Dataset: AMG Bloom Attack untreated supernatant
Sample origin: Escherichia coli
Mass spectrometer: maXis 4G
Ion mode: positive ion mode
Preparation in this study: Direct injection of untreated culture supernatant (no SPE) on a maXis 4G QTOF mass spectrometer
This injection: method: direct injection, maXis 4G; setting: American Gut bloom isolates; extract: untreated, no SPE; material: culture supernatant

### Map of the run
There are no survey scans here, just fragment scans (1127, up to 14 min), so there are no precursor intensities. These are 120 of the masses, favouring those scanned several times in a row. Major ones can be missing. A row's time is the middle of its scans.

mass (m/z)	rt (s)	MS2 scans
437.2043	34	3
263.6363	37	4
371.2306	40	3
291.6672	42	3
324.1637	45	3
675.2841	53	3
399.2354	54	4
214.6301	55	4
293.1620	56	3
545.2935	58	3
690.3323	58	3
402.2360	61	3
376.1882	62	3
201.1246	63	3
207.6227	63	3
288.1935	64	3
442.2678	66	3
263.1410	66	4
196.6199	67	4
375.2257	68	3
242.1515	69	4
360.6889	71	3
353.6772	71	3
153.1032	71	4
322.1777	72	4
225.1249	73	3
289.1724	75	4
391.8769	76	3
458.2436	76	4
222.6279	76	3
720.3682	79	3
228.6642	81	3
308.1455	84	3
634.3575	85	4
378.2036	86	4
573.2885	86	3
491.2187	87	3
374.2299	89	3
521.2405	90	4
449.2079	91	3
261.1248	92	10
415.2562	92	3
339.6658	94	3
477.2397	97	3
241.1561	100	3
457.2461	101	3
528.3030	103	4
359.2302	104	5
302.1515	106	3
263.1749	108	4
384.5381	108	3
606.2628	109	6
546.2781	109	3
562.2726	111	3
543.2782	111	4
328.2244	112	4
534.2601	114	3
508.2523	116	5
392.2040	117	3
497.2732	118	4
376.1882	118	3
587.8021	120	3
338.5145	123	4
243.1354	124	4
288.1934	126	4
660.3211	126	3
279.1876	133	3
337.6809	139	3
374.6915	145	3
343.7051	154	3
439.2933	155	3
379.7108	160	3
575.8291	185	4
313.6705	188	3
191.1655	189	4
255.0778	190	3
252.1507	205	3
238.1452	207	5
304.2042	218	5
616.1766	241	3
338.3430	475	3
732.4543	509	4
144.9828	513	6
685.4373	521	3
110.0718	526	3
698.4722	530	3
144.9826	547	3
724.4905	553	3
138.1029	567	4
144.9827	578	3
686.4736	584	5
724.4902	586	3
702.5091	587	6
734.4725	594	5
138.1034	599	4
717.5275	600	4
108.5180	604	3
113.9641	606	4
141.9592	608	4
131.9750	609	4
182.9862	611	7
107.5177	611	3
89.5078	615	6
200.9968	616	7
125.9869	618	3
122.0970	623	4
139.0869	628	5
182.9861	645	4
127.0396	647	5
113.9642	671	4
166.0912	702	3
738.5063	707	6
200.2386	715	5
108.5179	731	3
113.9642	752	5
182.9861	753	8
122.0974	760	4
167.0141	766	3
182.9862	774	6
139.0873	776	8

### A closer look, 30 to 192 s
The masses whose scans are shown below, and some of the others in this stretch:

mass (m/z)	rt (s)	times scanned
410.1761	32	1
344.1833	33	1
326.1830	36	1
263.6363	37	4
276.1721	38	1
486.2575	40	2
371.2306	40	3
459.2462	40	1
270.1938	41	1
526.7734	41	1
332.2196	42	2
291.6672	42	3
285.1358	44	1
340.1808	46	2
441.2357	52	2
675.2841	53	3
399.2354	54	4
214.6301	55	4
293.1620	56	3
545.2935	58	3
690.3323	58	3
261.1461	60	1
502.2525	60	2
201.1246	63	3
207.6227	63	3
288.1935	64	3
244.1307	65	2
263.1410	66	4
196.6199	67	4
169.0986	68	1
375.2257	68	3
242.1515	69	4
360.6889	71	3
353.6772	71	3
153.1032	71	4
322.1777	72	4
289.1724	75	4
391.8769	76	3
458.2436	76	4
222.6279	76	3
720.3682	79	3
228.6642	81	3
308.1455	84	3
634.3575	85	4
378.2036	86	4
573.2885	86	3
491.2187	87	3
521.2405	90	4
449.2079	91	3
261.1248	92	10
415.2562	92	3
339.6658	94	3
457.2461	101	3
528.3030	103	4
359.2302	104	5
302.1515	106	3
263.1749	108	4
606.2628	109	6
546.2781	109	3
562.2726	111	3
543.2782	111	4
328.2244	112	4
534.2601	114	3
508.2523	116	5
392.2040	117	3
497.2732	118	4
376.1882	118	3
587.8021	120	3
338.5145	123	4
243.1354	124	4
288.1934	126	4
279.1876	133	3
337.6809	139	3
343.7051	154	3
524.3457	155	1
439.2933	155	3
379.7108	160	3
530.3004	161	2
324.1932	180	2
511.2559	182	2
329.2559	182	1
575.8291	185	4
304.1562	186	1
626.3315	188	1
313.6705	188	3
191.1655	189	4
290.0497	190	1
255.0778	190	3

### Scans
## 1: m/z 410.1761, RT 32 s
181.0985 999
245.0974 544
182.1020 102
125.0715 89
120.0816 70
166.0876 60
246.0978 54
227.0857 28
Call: Assigned product ions: 245.0974 C18H13O+, 125.0715 C6H9N2O+. Ion C19H28N3O5S+, likely [M+H]+ of C19H27N3O5S; structure open.

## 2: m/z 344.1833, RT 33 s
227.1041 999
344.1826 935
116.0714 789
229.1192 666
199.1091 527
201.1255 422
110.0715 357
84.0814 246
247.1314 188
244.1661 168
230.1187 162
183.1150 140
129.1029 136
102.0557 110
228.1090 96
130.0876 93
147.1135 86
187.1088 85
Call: Tentatively Val-Glu-Pro, CC(C)C(N)C(=O)NC(CCC(=O)O)C(=O)N1CCCC1C(=O)O or a related isomer (C15H25N3O6, [M+H]+). (p = 0.58) Class: Carboxylic acids and derivatives.

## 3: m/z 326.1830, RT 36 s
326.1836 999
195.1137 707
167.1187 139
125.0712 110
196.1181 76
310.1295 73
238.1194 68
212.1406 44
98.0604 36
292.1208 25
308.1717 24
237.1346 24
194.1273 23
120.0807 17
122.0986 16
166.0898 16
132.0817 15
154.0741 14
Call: Ion C14H24N5O4+, likely [M+H]+ of C14H23N5O4; structure open. (p = 0.84) Class: Carboxylic acids and derivatives.

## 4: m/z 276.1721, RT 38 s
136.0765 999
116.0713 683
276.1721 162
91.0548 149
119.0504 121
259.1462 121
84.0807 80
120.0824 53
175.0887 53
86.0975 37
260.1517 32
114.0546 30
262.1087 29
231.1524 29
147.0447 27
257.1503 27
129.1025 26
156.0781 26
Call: Neutral losses: NH3 to 259.1462. Ion C15H22N3O2+, likely [M+H]+ of C15H21N3O2; structure open. (p = 0.71). Class: Carboxylic acids and derivatives.
Ranked candidates for C15H21N3O2 [M+H]+:
  3-(4-aminobutyl)-6-benzylpiperazine-2,5-dione, NCCCCC1NC(=O)C(Cc2ccccc2)NC1=O: 0.22
  CC(C)C1(C)N=C(C(N)Cc2ccc(O)cc2)NC1=O: 0.06
  something else: 0.72

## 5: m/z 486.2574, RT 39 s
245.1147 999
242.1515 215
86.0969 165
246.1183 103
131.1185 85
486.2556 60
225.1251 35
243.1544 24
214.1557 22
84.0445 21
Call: Fragment formulas: 245.1147 C10H17N2O5+, 131.1185 C6H15N2O+, 86.0969 C5H12N+. Tentative composition C21H36N5O8+. (p = 0.82)

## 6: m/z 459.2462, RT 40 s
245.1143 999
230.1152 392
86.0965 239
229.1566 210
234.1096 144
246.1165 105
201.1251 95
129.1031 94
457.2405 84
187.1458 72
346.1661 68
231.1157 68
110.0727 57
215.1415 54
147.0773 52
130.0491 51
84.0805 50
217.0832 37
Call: Low-mass fragments fit 129.1031 C6H13N2O+, 86.0965 C5H12N+, 84.0805 C5H10N+. Possible markers: 86.0965 (leucine or isoleucine immonium). No confident formula. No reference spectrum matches.

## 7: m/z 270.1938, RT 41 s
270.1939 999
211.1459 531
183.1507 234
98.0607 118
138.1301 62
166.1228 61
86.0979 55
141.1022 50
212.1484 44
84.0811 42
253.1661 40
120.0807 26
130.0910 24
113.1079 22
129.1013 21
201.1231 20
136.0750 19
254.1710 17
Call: Tentative composition C12H24N5O2+. This scan alone may not settle the call.

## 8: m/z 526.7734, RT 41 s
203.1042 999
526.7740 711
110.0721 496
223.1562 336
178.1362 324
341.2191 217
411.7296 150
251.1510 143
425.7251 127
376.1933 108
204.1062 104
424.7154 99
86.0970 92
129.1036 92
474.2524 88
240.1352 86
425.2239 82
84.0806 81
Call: Low-mass fragments fit 86.0970 C5H12N+, 84.0806 C5H10N+. No confident formula. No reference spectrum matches.

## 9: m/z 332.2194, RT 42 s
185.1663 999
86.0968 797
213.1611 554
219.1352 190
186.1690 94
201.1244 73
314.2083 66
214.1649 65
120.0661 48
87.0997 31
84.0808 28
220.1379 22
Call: Ion C15H30N3O5+, likely [M+H]+ of C15H29N3O5; structure open. (p = 0.97). Class: Polypeptides.
Ranked candidates for C15H29N3O5 [M+H]+:
  Leu-Val-Thr, CC(C)CC(N)C(=O)NC(C(=O)NC(C(=O)O)C(C)O)C(C)C: 0.09
  Val-Leu-Thr, CC(C)CC(NC(=O)C(N)C(C)C)C(=O)NC(C(=O)O)C(C)O: 0.05
  Ile-Val-Thr, CCC(C)C(N)C(=O)NC(C(=O)NC(C(=O)O)C(C)O)C(C)C: 0.04
  something else: 0.82

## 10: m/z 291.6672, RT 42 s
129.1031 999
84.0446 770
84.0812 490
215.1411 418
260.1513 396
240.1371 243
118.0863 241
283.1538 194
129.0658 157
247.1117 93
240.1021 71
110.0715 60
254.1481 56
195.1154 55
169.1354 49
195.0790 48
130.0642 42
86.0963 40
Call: Low-mass fragments fit 84.0812 C5H10N+, 84.0446 C4H6NO+. Possible markers: 84.0812 (lysine or pipecolate immonium), 84.0446 (glutamate or glutamine fragment). No confident formula. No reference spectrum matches.

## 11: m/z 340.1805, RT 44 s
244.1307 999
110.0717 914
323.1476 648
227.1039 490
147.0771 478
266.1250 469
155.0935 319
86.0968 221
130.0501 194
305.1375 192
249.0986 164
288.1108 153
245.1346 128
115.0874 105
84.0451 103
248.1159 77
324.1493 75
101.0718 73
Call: Low-mass fragments fit 130.0501 C5H8NO3+, 115.0874 C5H11N2O+, 101.0718 C4H9N2O+, 86.0968 C5H12N+, 84.0451 C4H6NO+. Possible markers: 86.0968 (leucine or isoleucine immonium). No confident formula. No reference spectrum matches.

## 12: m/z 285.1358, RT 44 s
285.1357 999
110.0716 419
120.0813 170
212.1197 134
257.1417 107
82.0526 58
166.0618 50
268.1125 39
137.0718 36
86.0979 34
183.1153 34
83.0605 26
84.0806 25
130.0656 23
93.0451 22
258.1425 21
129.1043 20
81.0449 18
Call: Fragment formulas: 120.0813 C8H10N+, 110.0716 C5H8N3+. Tentatively CYCLO(-HIS-PHE), O=C1NC(Cc2cnc[nH]2)C(=O)NC1Cc1ccccc1 or a related isomer (C15H16N4O2, [M+H]+). (p = 0.69) Class: Carboxylic acids and derivatives.

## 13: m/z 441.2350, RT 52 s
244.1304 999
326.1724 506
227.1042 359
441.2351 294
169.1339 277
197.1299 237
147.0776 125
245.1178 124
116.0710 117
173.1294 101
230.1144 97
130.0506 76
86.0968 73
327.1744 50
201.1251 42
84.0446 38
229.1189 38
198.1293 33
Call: Ion C20H33N4O7+, likely [M+H]+ of C20H32N4O7; structure open. (p = 0.82).
Ranked candidates for C20H32N4O7 [M+H]+:
  CC(C)C(NC(=O)C1CCCN1)C(=O)NC(CCC(=O)O)C(=O)N1CCCC1C(=O)O (in silico): 0.11
  something else: 0.89

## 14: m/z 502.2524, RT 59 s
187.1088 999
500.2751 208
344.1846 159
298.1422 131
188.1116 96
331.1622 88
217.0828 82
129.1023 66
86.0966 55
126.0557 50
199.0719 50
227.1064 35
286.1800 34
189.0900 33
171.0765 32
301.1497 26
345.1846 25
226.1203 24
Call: Ion C21H36N5O9+, likely [M+H]+ of C21H35N5O9; structure open. (p = 0.84). Class: Polypeptides. This scan alone may not settle the call.
Ranked candidates for C21H35N5O9 [M+H]+:
  CC(N)C(=O)NC(CO)C(=O)N1CCCC1C(=O)NC(CCC(=O)O)C(=O)NC(C(=O)O)C(C)C (in silico): 0.15
  something else: 0.85

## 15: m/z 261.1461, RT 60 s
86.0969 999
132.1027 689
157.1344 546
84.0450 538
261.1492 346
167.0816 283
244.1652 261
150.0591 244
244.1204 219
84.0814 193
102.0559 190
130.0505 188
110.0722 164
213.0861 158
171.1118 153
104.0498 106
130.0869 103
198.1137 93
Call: Neutral losses: C5H7NO3 to 132.1027. Fragments: 157.1344 C8H17N2O+, 132.1027 C6H14NO2+, 86.0969 C5H12N+, 84.0450 C4H6NO+. Tentatively gamma-Glutamylleucine, CC(C)CC(NC(=O)CCC(N)C(=O)O)C(=O)O or a related isomer (C11H20N2O5, [M+H]+). (p = 0.64).
Ranked candidates for C11H20N2O5 [M+H]+:
  gamma-Glutamylleucine, CC(C)CC(NC(=O)CCC(N)C(=O)O)C(=O)O: 0.36
  gamma-Glu-Ile, CCC(C)C(NC(=O)CCC(N)C(=O)O)C(=O)O: 0.11
  2-[[(4S)-4-amino-4-carboxybutanoyl]amino]hexanoic acid, CCCCC(NC(=O)CCC(N)C(=O)O)C(=O)O: 0.03
  something else: 0.50

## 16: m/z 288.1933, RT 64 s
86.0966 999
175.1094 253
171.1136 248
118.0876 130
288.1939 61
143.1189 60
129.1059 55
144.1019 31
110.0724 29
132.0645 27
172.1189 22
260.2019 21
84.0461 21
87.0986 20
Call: Fragments: 171.1136 C8H15N2O2+, 143.1189 C7H15N2O+, 86.0966 C5H12N+. Tentatively Ile-Gly-Val, CCC(C)C(N)C(=O)NCC(=O)NC(C(=O)O)C(C)C or a related isomer (C13H25N3O4, [M+H]+). (p = 0.54) Class: Polypeptides.

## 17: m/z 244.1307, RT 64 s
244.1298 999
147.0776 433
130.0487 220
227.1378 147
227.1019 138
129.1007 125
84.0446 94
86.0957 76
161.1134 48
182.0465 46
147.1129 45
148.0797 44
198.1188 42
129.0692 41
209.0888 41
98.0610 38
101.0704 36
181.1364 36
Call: Ion formula C10H18N3O4+; adduct and structure open. This scan alone may not settle the call.

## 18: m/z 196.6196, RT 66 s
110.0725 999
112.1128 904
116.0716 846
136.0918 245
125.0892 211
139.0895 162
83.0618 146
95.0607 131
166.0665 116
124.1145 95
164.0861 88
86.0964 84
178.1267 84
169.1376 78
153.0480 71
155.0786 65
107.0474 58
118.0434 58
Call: No confident formula. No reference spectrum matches.

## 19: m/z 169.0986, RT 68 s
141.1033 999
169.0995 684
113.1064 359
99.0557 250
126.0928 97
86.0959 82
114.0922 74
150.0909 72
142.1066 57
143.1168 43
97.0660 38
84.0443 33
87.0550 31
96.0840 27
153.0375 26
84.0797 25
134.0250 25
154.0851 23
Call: Neutral losses: CO to 141.1033. Low-mass fragments fit 141.1033 C7H13N2O+, 114.0922 C6H12NO+, 99.0557 C4H7N2O+, 86.0959 C5H12N+. Tentative formulas, best first: C8H13N2O2+, score 0.14. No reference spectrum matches.

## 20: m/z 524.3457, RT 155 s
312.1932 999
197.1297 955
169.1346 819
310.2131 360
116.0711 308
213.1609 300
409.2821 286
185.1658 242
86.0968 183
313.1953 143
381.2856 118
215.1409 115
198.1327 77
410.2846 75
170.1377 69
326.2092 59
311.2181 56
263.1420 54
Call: Fragment formulas: 312.1932 C15H26N3O4+, 310.2131 C16H28N3O3+, 213.1609 C11H21N2O2+, 197.1297 C10H17N2O2+, 169.1346 C9H17N2O+, 116.0711 C5H10NO2+. Ion C26H46N5O6+, likely [M+H]+ of C26H45N5O6; structure open. (p = 0.98). Class: Polypeptides.
Ranked candidates for C26H45N5O6 [M+H]+:
  CC(C)CC(NC(=O)C(N)C(C)C)C(=O)N1CCCC1C(=O)NC(C(=O)N1CCCC1C(=O)O)C(C)C: 0.45
  CCC(C)C(NC(=O)C(N)C(C)C)C(=O)N1CCCC1C(=O)NC(C(=O)N1CCCC1C(=O)O)C(C)C (in silico): 0.05
  something else: 0.50

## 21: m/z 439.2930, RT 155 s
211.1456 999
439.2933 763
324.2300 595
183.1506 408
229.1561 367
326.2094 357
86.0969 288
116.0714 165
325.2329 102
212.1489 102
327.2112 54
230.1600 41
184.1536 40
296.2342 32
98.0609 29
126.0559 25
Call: Ion C22H39N4O5+, likely [M+H]+ of C22H38N4O5; structure open. (p = 0.98). Class: Polypeptides.
Ranked candidates for C22H38N4O5 [M+H]+:
  CC(C)CC(N)C(=O)N1CCCC1C(=O)NC(CC(C)C)C(=O)N1CCCC1C(=O)O (in silico): 0.07
  CCC(C)C(N)C(=O)N1CCCC1C(=O)NC(CC(C)C)C(=O)N1CCCC1C(=O)O (in silico): 0.04
  CCC(C)C(NC(=O)C1CCCN1C(=O)C(N)CC(C)C)C(=O)N1CCCC1C(=O)O (in silico): 0.03
  something else: 0.86

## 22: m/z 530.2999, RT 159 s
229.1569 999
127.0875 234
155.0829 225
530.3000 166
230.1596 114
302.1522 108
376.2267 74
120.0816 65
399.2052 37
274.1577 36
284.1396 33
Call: Ion C27H40N5O6+, likely [M+H]+ of C27H39N5O6; structure open. (p = 0.99). Class: Polypeptides.
Ranked candidates for C27H39N5O6 [M+H]+:
  CCC(C)C(NC(=O)C1CCCN1C(=O)C(Cc1ccccc1)NC(=O)C1CCCN1C(=O)CN)C(=O)O: 0.49
  CC(C)CC(NC(=O)C1CCCN1C(=O)C(Cc1ccccc1)NC(=O)C1CCCN1C(=O)CN)C(=O)O: 0.21
  something else: 0.30

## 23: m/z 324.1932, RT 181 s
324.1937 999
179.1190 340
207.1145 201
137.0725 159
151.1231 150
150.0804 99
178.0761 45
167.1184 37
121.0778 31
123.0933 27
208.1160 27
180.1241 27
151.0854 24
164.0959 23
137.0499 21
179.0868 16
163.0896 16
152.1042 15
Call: Ion C16H26N3O4+, likely [M+H]+ of C16H25N3O4; structure open. (p = 0.83) Class: Carboxylic acids and derivatives. This scan alone may not settle the call.

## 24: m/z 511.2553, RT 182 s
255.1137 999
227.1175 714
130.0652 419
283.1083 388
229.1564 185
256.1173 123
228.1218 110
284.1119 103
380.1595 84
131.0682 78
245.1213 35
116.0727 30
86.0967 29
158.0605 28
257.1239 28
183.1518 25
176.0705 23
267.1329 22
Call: Peaks explained: 255.1137 C15H15N2O2+, 227.1175 C14H15N2O+. Ion C27H35N4O6+, likely [M+H]+ of C27H34N4O6; structure open. (p = 0.95)

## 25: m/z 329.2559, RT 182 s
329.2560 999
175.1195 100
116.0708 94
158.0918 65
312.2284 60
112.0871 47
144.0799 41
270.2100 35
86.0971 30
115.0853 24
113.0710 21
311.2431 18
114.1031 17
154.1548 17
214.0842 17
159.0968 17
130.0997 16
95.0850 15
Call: Assigned product ions: 175.1195 C6H15N4O2+, 158.0918 C6H12N3O2+, 116.0708 C5H10NO2+. Ion C16H33N4O3+, likely [M+H]+ of C16H32N4O3; structure open. (p = 0.99). Class: Carboxylic acids and derivatives.
Ranked candidates for C16H32N4O3 [M+H]+:
  C10:0 N-Acyl Arginine, CCCCCCCCCC(=O)NC(CCCNC(=N)N)C(=O)O (in silico): 0.19
  something else: 0.81

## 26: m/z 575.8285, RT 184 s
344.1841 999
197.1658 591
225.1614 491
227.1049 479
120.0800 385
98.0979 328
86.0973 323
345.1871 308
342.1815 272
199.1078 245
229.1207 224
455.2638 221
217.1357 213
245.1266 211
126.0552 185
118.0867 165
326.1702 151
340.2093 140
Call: Low-mass fragments fit 118.0867 C5H12NO2+, 86.0973 C5H12N+. Possible markers: 86.0973 (leucine or isoleucine immonium). No confident formula. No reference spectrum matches.

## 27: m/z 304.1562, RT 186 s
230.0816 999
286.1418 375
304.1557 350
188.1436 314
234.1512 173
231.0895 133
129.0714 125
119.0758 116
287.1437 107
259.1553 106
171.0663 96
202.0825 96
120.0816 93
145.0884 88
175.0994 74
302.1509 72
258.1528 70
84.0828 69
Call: Fragments: 230.0816 C13H12NO3+, 188.1436 C13H18N+, 171.0663 C8H11O4+, 120.0816 C8H10N+. Ion C17H22NO4+, likely [M+H]+ of C17H21NO4; structure open. (p = 0.81)

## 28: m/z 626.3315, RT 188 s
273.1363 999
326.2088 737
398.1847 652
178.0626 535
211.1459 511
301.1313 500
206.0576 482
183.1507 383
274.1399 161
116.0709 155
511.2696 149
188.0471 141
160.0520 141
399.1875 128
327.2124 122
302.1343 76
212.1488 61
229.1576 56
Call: Ion C31H44N7O7+, likely [M+H]+ of C31H43N7O7; structure open. (p = 0.96) Class: Carboxylic acids and derivatives.

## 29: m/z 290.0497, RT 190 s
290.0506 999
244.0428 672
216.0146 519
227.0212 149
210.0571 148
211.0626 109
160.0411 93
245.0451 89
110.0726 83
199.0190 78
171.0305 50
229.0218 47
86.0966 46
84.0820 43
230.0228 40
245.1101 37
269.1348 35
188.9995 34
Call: Neutral losses: CH2O2 to 244.0428. Low-mass fragments fit 86.0966 C5H12N+. No confident formula. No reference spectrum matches.

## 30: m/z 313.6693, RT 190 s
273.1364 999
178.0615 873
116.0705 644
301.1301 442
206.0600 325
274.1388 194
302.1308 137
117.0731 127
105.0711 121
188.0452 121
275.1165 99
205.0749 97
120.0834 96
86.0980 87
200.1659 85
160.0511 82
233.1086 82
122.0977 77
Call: No confident formula. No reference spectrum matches.

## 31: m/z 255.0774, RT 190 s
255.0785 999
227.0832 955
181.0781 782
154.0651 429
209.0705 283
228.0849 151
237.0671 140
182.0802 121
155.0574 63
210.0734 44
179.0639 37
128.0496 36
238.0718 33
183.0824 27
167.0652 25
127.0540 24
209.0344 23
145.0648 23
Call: Ion C14H11N2O3+, likely [M+H]+ of C14H10N2O3; structure open. (p = 0.97).
Ranked candidates for C14H10N2O3 [M+H]+:
  9H-Pyrido(3,4-b)indole-3-carboxylic acid, 1-acetyl-, CC(=O)c1nc(C(=O)O)cc2c1[nH]c1ccccc12: 0.15
  O=C(O)c1cc2c([nH]c3ccccc32)c(C=CO)n1 (in silico): 0.10
  something else: 0.75

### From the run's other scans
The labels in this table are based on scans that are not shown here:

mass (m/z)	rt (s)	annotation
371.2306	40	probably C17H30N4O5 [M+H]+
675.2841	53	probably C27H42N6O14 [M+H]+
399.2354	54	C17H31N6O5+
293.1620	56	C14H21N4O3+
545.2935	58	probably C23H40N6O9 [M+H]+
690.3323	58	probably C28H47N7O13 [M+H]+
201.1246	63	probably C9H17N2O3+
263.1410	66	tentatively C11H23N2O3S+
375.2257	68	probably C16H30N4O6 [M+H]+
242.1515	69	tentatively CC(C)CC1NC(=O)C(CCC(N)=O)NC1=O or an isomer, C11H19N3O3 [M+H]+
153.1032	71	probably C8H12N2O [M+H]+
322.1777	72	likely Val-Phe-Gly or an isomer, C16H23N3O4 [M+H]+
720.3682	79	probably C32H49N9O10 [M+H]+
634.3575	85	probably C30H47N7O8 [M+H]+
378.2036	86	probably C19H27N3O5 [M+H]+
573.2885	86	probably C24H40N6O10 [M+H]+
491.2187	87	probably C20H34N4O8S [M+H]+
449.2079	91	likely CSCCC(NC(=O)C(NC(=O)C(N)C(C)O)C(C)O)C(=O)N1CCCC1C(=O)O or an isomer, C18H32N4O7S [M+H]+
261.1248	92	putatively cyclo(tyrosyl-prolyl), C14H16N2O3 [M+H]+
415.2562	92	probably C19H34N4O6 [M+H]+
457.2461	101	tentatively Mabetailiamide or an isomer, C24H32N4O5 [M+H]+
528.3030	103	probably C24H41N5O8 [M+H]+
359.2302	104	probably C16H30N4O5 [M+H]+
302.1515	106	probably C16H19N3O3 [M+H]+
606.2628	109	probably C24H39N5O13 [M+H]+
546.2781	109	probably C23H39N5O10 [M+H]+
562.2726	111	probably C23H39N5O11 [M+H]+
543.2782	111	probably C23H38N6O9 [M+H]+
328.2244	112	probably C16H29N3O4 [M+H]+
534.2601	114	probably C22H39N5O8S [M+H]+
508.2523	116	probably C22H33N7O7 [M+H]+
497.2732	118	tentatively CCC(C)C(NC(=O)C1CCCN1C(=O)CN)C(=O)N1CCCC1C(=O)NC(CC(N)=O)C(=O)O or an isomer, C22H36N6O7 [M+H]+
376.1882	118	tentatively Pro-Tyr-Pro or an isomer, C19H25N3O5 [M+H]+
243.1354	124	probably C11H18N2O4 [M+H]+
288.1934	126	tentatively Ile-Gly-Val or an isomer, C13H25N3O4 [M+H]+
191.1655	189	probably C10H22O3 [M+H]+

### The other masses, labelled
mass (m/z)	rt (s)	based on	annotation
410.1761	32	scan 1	probably C19H27N3O5S [M+H]+
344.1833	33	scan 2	tentatively Val-Glu-Pro or an isomer, C15H25N3O6 [M+H]+
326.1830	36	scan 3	probably C14H23N5O4 [M+H]+
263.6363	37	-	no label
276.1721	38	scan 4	probably C15H21N3O2 [M+H]+
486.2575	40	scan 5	tentatively C21H36N5O8+
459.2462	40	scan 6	no label
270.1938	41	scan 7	tentatively C12H24N5O2+
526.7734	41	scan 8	no label
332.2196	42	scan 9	probably C15H29N3O5 [M+H]+
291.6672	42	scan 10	no label
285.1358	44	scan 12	tentatively CYCLO(-HIS-PHE) or an isomer, C15H16N4O2 [M+H]+
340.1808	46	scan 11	no label
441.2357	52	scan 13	probably C20H32N4O7 [M+H]+
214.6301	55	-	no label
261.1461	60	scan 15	tentatively gamma-Glutamylleucine or an isomer, C11H20N2O5 [M+H]+
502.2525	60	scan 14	probably C21H35N5O9 [M+H]+
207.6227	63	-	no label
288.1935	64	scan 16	tentatively Ile-Gly-Val or an isomer, C13H25N3O4 [M+H]+
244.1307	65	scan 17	probably C10H18N3O4+
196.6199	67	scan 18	no label
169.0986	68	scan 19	no label
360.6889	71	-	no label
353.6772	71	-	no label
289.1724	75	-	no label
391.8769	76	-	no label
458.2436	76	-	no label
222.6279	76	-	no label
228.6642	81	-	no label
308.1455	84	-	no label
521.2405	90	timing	probably [2M+H]+ of the molecule that gives 261.1248 (putatively cyclo(tyrosyl-prolyl))
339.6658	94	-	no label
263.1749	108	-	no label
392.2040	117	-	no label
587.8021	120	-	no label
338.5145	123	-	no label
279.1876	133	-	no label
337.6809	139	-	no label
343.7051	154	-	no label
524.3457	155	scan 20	probably C26H45N5O6 [M+H]+
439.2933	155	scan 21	probably C22H38N4O5 [M+H]+
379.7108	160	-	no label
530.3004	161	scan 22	probably C27H39N5O6 [M+H]+
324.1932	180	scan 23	probably C16H25N3O4 [M+H]+
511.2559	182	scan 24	probably C27H34N4O6 [M+H]+
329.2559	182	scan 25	probably C16H32N4O3 [M+H]+
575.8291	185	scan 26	no label
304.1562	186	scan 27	probably C17H21NO4 [M+H]+
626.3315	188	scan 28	probably C31H43N7O7 [M+H]+
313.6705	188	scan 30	no label
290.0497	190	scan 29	no label
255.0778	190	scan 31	probably C14H10N2O3 [M+H]+

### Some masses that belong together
- At 92 s, 2 masses probably come from one molecule, putatively cyclo(tyrosyl-prolyl) (C14H16N2O3): 261.1248 [M+H]+ and 521.2405 [2M+H]+.